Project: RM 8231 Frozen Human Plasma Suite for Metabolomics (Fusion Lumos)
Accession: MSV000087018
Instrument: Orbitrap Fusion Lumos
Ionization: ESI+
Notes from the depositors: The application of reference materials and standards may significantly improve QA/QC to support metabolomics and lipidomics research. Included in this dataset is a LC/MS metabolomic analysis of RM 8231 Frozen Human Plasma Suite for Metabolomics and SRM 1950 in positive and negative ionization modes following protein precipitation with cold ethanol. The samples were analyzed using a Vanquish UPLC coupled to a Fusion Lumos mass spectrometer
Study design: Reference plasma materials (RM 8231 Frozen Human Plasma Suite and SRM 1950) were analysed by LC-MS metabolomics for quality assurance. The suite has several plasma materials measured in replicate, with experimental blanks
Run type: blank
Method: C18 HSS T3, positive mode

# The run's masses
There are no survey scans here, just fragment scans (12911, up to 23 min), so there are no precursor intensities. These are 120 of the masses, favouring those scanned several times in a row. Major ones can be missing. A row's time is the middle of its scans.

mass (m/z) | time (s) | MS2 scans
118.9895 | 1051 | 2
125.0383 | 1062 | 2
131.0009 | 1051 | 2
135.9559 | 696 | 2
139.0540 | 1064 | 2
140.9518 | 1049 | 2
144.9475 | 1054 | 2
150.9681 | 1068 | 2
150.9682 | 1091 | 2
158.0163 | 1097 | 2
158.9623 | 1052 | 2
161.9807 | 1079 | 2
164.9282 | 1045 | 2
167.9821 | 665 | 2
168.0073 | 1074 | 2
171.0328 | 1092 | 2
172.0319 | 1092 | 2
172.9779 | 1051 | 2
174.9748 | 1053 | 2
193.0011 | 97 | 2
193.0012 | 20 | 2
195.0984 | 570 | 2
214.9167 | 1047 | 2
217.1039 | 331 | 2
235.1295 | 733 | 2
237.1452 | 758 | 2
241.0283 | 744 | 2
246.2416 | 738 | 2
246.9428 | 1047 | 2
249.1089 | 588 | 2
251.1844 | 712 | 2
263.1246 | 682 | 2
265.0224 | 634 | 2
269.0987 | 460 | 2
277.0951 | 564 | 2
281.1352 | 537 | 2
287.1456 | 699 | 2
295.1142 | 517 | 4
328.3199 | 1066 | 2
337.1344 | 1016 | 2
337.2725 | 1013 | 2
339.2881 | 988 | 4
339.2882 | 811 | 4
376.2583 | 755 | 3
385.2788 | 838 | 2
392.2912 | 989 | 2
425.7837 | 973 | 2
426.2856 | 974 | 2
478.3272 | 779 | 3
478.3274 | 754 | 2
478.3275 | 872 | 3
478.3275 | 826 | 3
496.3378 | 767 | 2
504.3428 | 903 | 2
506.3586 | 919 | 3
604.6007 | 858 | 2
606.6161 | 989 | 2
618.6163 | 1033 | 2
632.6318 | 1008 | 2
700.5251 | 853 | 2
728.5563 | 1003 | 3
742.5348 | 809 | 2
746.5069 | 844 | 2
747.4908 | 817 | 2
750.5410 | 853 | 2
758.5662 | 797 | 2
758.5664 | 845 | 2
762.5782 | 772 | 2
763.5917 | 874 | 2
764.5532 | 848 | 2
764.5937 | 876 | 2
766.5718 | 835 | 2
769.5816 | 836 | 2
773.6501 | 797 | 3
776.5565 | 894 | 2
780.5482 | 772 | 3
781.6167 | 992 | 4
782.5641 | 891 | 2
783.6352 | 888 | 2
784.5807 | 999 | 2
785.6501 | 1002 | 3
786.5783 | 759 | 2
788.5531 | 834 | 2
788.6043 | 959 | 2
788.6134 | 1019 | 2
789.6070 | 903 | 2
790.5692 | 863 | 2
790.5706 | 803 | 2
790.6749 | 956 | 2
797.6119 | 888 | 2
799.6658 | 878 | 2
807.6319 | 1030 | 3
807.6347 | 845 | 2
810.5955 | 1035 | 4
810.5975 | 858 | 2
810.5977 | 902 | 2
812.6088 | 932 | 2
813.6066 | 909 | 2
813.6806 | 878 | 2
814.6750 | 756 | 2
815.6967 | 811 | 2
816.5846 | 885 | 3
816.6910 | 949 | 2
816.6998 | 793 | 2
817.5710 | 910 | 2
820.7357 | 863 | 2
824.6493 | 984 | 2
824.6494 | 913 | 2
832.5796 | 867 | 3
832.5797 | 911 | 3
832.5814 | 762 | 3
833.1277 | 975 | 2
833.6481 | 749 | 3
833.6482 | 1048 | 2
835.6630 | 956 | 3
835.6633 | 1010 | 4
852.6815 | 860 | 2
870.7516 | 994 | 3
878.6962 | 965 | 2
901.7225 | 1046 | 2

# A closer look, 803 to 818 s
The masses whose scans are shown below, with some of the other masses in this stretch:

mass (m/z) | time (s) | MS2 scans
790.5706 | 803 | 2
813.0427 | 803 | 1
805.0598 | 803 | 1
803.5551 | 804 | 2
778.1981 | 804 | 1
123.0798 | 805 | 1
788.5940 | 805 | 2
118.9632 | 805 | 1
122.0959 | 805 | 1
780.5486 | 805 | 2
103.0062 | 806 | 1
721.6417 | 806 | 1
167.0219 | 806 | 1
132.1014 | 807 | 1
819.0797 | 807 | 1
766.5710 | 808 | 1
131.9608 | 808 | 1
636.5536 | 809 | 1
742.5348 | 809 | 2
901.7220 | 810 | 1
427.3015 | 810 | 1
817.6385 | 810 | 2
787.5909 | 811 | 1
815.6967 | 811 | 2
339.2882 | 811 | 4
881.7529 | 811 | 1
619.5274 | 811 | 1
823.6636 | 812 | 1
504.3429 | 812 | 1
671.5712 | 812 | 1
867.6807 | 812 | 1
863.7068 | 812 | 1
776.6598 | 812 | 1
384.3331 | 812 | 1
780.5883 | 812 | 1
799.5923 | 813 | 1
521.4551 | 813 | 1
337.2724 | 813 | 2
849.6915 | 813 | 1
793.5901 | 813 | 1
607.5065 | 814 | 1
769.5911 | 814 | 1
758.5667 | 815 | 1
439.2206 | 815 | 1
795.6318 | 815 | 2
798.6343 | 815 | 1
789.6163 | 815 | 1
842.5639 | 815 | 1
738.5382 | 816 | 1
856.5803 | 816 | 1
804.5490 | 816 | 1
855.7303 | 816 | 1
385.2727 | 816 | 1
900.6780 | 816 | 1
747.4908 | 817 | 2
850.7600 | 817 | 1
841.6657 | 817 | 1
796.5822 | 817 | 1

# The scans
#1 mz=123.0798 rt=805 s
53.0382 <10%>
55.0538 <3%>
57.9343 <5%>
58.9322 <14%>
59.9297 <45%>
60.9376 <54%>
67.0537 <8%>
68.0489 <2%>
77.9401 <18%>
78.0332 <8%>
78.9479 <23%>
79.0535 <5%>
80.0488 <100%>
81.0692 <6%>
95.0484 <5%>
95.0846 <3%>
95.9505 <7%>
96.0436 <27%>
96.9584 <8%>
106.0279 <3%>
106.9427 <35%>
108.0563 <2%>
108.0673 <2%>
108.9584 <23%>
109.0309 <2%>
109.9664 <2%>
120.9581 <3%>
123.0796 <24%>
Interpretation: C8H11O+; most likely C8H10O as [M+H]+. No structure assigned. Some main peaks are unassigned, so the spectrum may be mixed.

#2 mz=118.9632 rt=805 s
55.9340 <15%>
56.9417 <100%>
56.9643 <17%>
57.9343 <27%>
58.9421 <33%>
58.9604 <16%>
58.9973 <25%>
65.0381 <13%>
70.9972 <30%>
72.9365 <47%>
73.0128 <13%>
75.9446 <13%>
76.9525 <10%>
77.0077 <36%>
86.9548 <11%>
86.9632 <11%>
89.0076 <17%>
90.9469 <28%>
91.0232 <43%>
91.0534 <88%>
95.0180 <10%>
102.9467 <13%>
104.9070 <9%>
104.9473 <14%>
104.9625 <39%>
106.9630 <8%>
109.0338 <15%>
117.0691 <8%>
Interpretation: Reads as inorganic or metal-containing ion. (p = 0.80)

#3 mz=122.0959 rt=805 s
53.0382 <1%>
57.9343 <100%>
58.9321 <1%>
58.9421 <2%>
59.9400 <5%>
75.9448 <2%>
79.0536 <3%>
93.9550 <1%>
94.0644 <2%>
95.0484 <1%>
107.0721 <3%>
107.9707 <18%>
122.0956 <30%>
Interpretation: Tentative composition C8H12N+. Some main peaks are unassigned, so the spectrum may be mixed.

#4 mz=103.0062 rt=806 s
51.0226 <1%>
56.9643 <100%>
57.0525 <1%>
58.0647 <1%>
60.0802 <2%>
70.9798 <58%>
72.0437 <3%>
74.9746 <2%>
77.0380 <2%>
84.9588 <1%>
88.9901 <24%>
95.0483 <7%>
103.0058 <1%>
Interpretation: Reads as calcium adduct ion (CaC2H7O2+). (p = 0.87)

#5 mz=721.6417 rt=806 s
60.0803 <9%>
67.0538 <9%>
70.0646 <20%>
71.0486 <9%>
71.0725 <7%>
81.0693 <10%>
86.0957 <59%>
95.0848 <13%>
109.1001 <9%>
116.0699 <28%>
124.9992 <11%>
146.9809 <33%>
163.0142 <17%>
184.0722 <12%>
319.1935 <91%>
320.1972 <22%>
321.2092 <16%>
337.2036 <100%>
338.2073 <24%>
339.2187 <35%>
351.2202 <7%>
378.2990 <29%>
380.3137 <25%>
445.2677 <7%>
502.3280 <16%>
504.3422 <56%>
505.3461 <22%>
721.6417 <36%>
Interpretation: Fragments with one fitting formula: 116.0699 C5H10NO2+, 109.1001 C8H13+, 95.0848 C7H11+, 86.0957 C5H12N+, 81.0693 C6H9+, 71.0486 C4H7O+, 70.0646 C4H8N+, 67.0538 C5H7+, 60.0803 C3H10N+. Formula: undetermined. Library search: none.

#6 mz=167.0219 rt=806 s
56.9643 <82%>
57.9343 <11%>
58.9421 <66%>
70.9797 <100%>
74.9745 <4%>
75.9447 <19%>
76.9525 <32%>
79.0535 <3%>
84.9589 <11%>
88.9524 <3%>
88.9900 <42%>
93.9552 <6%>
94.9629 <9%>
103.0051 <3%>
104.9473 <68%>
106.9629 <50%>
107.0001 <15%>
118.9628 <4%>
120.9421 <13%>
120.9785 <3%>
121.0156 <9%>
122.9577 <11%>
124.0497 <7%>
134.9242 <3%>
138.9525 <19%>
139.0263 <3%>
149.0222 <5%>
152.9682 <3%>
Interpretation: Reads as inorganic or metal-containing ion. (p = 0.80)

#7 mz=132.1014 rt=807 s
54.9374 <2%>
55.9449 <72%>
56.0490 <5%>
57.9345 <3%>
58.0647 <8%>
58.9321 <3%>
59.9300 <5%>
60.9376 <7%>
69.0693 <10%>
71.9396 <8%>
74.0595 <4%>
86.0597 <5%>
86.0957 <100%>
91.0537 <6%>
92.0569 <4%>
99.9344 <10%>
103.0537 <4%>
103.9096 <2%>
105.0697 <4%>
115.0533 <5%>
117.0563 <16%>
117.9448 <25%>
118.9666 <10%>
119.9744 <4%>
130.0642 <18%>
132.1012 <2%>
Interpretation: C6H14NO2+; most likely C6H13NO2 as [M+H]+. No structure assigned. Some main peaks are unassigned, so the spectrum may be mixed.

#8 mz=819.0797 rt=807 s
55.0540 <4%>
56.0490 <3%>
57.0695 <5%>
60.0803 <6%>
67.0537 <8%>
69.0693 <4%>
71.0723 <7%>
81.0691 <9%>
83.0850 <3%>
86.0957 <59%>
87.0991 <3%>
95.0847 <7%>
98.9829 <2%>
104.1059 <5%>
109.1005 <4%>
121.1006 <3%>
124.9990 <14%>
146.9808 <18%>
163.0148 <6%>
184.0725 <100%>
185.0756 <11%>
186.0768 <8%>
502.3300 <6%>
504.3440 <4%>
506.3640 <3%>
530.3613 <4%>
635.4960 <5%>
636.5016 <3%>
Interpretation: Fragments with one fitting formula: 95.0847 C7H11+, 86.0957 C5H12N+, 81.0691 C6H9+, 67.0537 C5H7+, 60.0803 C3H10N+. Formula: undetermined. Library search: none.

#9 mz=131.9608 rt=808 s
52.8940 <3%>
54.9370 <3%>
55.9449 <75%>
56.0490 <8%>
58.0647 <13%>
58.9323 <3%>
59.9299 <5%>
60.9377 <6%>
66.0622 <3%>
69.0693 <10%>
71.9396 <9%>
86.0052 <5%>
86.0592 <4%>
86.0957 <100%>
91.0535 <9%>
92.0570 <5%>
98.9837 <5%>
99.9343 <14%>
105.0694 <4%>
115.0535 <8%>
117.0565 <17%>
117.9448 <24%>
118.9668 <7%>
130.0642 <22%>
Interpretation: Reads as inorganic or metal-containing ion. This scan alone may not settle the call. (p = 0.78)

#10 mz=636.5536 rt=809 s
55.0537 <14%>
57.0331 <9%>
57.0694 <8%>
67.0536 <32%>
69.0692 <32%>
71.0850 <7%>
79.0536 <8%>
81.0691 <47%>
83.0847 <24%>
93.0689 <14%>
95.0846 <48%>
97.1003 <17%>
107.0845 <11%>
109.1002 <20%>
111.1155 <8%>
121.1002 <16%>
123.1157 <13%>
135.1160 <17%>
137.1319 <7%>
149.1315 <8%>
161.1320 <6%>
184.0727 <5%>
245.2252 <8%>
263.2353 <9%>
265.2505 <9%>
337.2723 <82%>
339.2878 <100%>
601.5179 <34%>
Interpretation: [M+NH4]+ of DG 18:1_18:2, C39H70O5 (rule-based lipid annotation).
Peak assignments: 55.0537 C4H7+; 57.0331 C3H5O+; 57.0694 C4H9+; 67.0536 C5H7+; 69.0692 C5H9+; 71.0850 C5H11+; 79.0536 C6H7+; 81.0691 C6H9+; 83.0847 C6H11+; 93.0689 C7H9+; 95.0846 C7H11+; 97.1003 C7H13+; 107.0845 C8H11+; 109.1002 C8H13+; 111.1155 C8H15+; 121.1002 C9H13+; 123.1157 C9H15+; 135.1160 C10H15+; 137.1319 C10H17+; 149.1315 C11H17+; 161.1320 C12H17+; 245.2252 C18H29+; 263.2353 C18H31O+; 265.2505 C18H33O+; 337.2723 C21H37O3+; 339.2878 C21H39O3+

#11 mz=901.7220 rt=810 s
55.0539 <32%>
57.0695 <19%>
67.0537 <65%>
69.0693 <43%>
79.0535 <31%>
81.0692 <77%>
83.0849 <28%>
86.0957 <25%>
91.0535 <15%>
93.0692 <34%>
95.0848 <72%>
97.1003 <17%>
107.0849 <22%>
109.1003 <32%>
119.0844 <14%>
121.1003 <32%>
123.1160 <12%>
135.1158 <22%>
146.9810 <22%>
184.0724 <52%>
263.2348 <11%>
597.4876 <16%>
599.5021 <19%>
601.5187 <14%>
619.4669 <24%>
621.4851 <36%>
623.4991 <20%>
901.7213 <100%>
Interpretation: Fragments with one fitting formula: 135.1158 C10H15+, 123.1160 C9H15+, 121.1003 C9H13+, 119.0844 C9H11+, 109.1003 C8H13+, 107.0849 C8H11+, 97.1003 C7H13+, 95.0848 C7H11+, 93.0692 C7H9+, 91.0535 C7H7+, 86.0957 C5H12N+, 83.0849 C6H11+, 81.0692 C6H9+, 79.0535 C6H7+, 69.0693 C5H9+, 67.0537 C5H7+, 57.0695 C4H9+, 55.0539 C4H7+. Formula: undetermined. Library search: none.

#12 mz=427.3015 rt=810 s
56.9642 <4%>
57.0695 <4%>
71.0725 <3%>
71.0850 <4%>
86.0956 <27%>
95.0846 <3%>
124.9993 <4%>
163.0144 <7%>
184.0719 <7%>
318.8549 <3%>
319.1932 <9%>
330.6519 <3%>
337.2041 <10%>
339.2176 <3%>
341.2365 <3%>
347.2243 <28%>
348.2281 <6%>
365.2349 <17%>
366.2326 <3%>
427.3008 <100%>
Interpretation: Reads as siloxane background ion. This scan alone may not settle the call. (p = 0.93)

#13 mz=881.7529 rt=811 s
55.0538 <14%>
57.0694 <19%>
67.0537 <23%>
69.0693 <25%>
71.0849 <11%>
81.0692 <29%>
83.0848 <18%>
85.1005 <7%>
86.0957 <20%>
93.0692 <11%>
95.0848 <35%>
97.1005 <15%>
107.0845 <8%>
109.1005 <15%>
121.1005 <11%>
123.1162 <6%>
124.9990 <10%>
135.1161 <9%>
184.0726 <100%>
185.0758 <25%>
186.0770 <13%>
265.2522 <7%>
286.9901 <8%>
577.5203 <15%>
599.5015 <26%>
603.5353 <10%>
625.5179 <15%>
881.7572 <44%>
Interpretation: Fragments with one fitting formula: 135.1161 C10H15+, 123.1162 C9H15+, 121.1005 C9H13+, 109.1005 C8H13+, 107.0845 C8H11+, 97.1005 C7H13+, 95.0848 C7H11+, 93.0692 C7H9+, 86.0957 C5H12N+, 85.1005 C6H13+, 83.0848 C6H11+, 81.0692 C6H9+, 71.0849 C5H11+, 69.0693 C5H9+, 67.0537 C5H7+, 57.0694 C4H9+, 55.0538 C4H7+. Formula: undetermined. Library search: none.

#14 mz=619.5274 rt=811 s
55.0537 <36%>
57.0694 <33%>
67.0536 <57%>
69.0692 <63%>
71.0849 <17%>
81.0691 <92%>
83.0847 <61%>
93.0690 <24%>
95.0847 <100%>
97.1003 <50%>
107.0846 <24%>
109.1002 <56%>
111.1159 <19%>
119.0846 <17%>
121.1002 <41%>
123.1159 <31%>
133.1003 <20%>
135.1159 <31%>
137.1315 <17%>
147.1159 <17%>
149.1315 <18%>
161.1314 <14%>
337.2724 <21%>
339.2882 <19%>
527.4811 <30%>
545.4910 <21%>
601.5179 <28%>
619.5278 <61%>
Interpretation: Appears at about the same time as scan 10, and together they fit one molecule, C39H70O5, as [M+NH4]+ there and [M+H]+ here. So this ion is probably C39H71O5+.
Peak assignments: 55.0537 C4H7+; 57.0694 C4H9+; 67.0536 C5H7+; 69.0692 C5H9+; 71.0849 C5H11+; 81.0691 C6H9+; 83.0847 C6H11+; 93.0690 C7H9+; 95.0847 C7H11+; 97.1003 C7H13+; 107.0846 C8H11+; 109.1002 C8H13+; 111.1159 C8H15+; 119.0846 C9H11+; 121.1002 C9H13+; 123.1159 C9H15+; 133.1003 C10H13+; 135.1159 C10H15+; 137.1315 C10H17+; 147.1159 C11H15+; 149.1315 C11H17+; 161.1314 C12H17+; 337.2724 C21H37O3+; 339.2882 C21H39O3+; 619.5278 C39H71O5+ (precursor)

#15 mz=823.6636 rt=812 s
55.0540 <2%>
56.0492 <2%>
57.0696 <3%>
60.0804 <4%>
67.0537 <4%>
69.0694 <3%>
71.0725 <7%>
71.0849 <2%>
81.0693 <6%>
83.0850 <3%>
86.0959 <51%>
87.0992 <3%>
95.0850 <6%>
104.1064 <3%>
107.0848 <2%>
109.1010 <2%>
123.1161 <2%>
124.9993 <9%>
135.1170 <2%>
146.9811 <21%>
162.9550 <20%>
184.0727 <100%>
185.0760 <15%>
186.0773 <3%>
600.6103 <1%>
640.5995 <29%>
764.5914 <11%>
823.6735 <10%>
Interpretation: Tentative composition C46H93N2NaO6P+. (p = 0.58).
Peak assignments: 67.0537 C5H7+; 81.0693 C6H9+; 86.0959 C5H12N+; 95.0850 C7H11+; 146.9811 C2H5NaO4P+; 640.5995 C43H78NO2+

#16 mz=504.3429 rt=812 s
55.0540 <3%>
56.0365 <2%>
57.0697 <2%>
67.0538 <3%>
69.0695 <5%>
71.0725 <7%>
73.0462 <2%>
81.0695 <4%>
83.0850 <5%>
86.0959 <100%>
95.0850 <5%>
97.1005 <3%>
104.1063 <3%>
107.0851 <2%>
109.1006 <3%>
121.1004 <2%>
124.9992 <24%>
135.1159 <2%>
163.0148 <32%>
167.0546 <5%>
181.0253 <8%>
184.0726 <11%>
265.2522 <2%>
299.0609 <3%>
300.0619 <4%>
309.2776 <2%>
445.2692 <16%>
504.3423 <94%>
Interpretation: Tentative composition C26H51NO6P+. (p = 0.84). Likely class: Glycerophospholipids.
Peak assignments: 69.0695 C5H9+; 81.0695 C6H9+; 83.0850 C6H11+; 86.0959 C5H12N+; 95.0850 C7H11+; 124.9992 C2H6O4P+; 163.0148 C5H8O4P+; 181.0253 C5H10O5P+; 184.0726 C5H15NO4P+; 445.2692 C23H42O6P+; 504.3423 C26H51NO6P+ (precursor)

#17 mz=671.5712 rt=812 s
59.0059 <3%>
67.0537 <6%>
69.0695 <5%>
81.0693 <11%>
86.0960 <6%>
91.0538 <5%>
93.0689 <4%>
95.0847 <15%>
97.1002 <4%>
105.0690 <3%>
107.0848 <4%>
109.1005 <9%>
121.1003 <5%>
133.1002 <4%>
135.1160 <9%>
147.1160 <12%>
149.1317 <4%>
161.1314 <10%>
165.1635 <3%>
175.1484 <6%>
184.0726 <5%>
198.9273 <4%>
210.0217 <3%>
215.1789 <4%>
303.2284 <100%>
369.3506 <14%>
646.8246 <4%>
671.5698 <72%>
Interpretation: A weak lead: CE 18:2, C45H76O2, [M+Na]+.

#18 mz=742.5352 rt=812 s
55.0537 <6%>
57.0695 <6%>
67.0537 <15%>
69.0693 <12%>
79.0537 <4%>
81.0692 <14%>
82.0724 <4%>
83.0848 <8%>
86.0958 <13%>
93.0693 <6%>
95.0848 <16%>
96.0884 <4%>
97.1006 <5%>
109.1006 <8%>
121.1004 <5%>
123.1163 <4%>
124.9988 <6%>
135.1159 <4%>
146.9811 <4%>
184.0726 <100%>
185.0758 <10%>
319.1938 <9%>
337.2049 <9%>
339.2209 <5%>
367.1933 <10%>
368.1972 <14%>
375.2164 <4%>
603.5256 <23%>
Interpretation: Tentative composition C41H77NO8P+.
Peak assignments: 55.0537 C4H7+; 57.0695 C4H9+; 67.0537 C5H7+; 69.0693 C5H9+; 81.0692 C6H9+; 83.0848 C6H11+; 86.0958 C5H12N+; 93.0693 C7H9+; 95.0848 C7H11+; 97.1006 C7H13+; 109.1006 C8H13+; 121.1004 C9H13+; 124.9988 C2H6O4P+; 184.0726 C5H15NO4P+

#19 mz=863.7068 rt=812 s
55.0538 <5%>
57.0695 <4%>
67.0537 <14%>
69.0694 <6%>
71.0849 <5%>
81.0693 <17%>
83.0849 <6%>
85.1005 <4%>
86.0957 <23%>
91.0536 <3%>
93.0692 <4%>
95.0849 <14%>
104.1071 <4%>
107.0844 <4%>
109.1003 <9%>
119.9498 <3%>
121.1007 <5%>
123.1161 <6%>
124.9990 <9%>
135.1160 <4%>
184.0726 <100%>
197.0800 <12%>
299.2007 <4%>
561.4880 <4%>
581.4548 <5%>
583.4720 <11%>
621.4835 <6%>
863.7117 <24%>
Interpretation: Fragments with one fitting formula: 123.1161 C9H15+, 121.1007 C9H13+, 109.1003 C8H13+, 95.0849 C7H11+, 86.0957 C5H12N+, 83.0849 C6H11+, 81.0693 C6H9+, 71.0849 C5H11+, 69.0694 C5H9+, 67.0537 C5H7+. Formula: undetermined. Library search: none.

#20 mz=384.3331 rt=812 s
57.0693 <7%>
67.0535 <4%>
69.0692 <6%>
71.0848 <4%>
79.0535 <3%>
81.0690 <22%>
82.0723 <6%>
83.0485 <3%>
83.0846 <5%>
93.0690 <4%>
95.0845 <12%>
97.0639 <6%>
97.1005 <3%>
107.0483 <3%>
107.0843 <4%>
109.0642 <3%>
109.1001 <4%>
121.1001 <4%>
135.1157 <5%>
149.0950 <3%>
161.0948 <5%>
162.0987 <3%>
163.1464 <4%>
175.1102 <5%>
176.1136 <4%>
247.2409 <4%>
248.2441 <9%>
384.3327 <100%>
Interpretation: [M+H]+ of C27H42O; a weak lead is 3,5-cholestadien-7-one, CC(C)CCCC(C)C1CCC2C3C(=O)C=C4C=CCCC4(C)C3CCC12C or something close to it. (p = 0.51) Likely class: Steroids and steroid derivatives. The selected precursor is its M+1 isotope peak.

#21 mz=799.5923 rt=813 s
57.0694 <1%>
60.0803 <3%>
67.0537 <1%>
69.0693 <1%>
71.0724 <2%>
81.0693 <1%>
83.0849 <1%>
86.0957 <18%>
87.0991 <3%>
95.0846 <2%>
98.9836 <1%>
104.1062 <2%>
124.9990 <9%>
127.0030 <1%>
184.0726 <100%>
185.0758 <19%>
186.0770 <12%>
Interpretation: Tentative composition C44H84N2O8P+. This ion alone may not settle the call. (p = 0.85).
Peak assignments: 86.0957 C5H12N+; 124.9990 C2H6O4P+; 184.0726 C5H15NO4P+

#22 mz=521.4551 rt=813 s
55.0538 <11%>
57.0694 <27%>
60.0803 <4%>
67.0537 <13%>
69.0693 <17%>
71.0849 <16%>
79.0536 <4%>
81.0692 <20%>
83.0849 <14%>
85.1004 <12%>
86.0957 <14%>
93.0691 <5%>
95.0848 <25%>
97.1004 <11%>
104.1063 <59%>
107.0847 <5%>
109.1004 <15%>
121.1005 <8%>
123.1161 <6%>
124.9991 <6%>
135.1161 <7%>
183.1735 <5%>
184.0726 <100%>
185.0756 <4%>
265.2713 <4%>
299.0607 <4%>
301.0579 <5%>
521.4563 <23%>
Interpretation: Fragments with one fitting formula: 135.1161 C10H15+, 123.1161 C9H15+, 121.1005 C9H13+, 109.1004 C8H13+, 104.1063 C5H14NO+, 97.1004 C7H13+, 95.0848 C7H11+, 93.0691 C7H9+, 86.0957 C5H12N+, 85.1004 C6H13+, 83.0849 C6H11+, 81.0692 C6H9+, 71.0849 C5H11+, 69.0693 C5H9+, 67.0537 C5H7+, 57.0694 C4H9+, 55.0538 C4H7+. Formula: undetermined. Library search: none.

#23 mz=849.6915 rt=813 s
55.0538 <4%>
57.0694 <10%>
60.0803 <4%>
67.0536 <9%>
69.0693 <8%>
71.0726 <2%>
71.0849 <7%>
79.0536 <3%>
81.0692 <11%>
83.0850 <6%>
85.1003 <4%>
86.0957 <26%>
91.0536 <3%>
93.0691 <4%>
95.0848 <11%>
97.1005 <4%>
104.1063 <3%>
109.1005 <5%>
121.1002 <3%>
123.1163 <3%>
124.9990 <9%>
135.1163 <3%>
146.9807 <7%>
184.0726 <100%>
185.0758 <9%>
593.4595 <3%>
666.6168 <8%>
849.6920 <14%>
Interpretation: Fragments with one fitting formula: 109.1005 C8H13+, 95.0848 C7H11+, 86.0957 C5H12N+, 83.0850 C6H11+, 81.0692 C6H9+, 71.0849 C5H11+, 69.0693 C5H9+, 67.0536 C5H7+, 57.0694 C4H9+. Formula: undetermined. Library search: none.

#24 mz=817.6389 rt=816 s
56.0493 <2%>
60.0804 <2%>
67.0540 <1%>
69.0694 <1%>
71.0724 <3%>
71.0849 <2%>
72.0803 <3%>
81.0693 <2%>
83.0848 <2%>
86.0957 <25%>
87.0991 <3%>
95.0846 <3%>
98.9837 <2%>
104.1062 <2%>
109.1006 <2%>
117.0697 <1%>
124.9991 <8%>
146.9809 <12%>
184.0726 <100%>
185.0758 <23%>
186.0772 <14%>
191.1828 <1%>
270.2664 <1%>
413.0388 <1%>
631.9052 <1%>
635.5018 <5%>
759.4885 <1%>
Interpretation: Tentative composition C45H90N2O8P+. This ion alone may not settle the call. (p = 0.67).
Peak assignments: 86.0957 C5H12N+; 124.9991 C2H6O4P+; 184.0726 C5H15NO4P+

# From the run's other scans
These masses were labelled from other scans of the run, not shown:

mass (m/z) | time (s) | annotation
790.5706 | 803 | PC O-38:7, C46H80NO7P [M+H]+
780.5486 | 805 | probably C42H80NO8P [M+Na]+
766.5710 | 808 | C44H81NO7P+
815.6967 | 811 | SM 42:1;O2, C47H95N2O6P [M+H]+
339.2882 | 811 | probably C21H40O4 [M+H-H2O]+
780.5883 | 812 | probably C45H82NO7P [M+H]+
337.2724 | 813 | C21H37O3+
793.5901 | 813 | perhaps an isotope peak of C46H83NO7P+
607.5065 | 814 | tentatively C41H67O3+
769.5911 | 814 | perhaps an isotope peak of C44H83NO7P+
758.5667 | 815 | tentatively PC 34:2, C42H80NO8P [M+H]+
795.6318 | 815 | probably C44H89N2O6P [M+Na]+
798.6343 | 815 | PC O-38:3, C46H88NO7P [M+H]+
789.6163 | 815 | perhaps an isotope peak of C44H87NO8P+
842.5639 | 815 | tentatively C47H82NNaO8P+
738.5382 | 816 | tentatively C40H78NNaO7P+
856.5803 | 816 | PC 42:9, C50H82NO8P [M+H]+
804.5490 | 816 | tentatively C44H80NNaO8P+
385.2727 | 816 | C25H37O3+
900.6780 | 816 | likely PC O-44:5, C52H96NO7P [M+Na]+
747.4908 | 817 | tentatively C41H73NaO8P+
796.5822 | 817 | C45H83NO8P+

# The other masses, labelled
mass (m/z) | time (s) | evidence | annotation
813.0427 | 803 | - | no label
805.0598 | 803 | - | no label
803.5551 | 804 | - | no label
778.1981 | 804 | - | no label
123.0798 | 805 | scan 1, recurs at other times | probably C8H10O [M+H]+ (the spectrum may be mixed) (perhaps background, or a peak's tail)
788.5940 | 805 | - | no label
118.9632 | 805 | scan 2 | probably an inorganic or metal-containing ion
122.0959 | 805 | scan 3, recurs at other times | tentatively C8H12N+ (the spectrum may be mixed) (perhaps background, or a peak's tail)
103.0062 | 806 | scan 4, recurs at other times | probably a calcium adduct ion (perhaps background, or a peak's tail)
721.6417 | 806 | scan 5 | no label
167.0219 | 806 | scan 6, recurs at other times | probably an inorganic or metal-containing ion (perhaps background, or a peak's tail)
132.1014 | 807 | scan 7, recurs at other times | probably C6H13NO2 [M+H]+ (the spectrum may be mixed) (perhaps background, or a peak's tail)
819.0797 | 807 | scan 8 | no label
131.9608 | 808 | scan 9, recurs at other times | probably an inorganic or metal-containing ion (perhaps background, or a peak's tail)
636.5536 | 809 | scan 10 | DG 18:1_18:2, C39H70O5 [M+NH4]+
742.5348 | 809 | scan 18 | tentatively C41H77NO8P+
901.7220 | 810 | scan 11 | no label
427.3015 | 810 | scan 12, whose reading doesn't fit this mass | no label
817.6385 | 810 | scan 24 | tentatively C45H90N2O8P+
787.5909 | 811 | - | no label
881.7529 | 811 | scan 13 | no label
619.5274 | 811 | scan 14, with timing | probably [M+H]+ of the molecule that gives 636.5536 (DG 18:1_18:2)
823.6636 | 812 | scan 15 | tentatively C46H93N2NaO6P+
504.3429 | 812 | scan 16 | tentatively C26H51NO6P+
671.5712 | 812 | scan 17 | tentatively CE 18:2, C45H76O2 [M+Na]+
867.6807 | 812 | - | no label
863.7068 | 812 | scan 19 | no label
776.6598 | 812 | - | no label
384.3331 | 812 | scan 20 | perhaps an isotope peak of C27H43O+
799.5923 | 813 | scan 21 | tentatively C44H84N2O8P+
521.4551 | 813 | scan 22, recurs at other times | no label (perhaps background, or a peak's tail)
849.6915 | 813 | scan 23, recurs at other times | no label (perhaps background, or a peak's tail)
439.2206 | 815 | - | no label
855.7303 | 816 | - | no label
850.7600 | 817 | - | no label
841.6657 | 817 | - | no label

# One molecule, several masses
- At 809 s, 2 masses probably come from one molecule, DG 18:1_18:2 (C39H70O5): 636.5536 [M+NH4]+ and 619.5274 [M+H]+.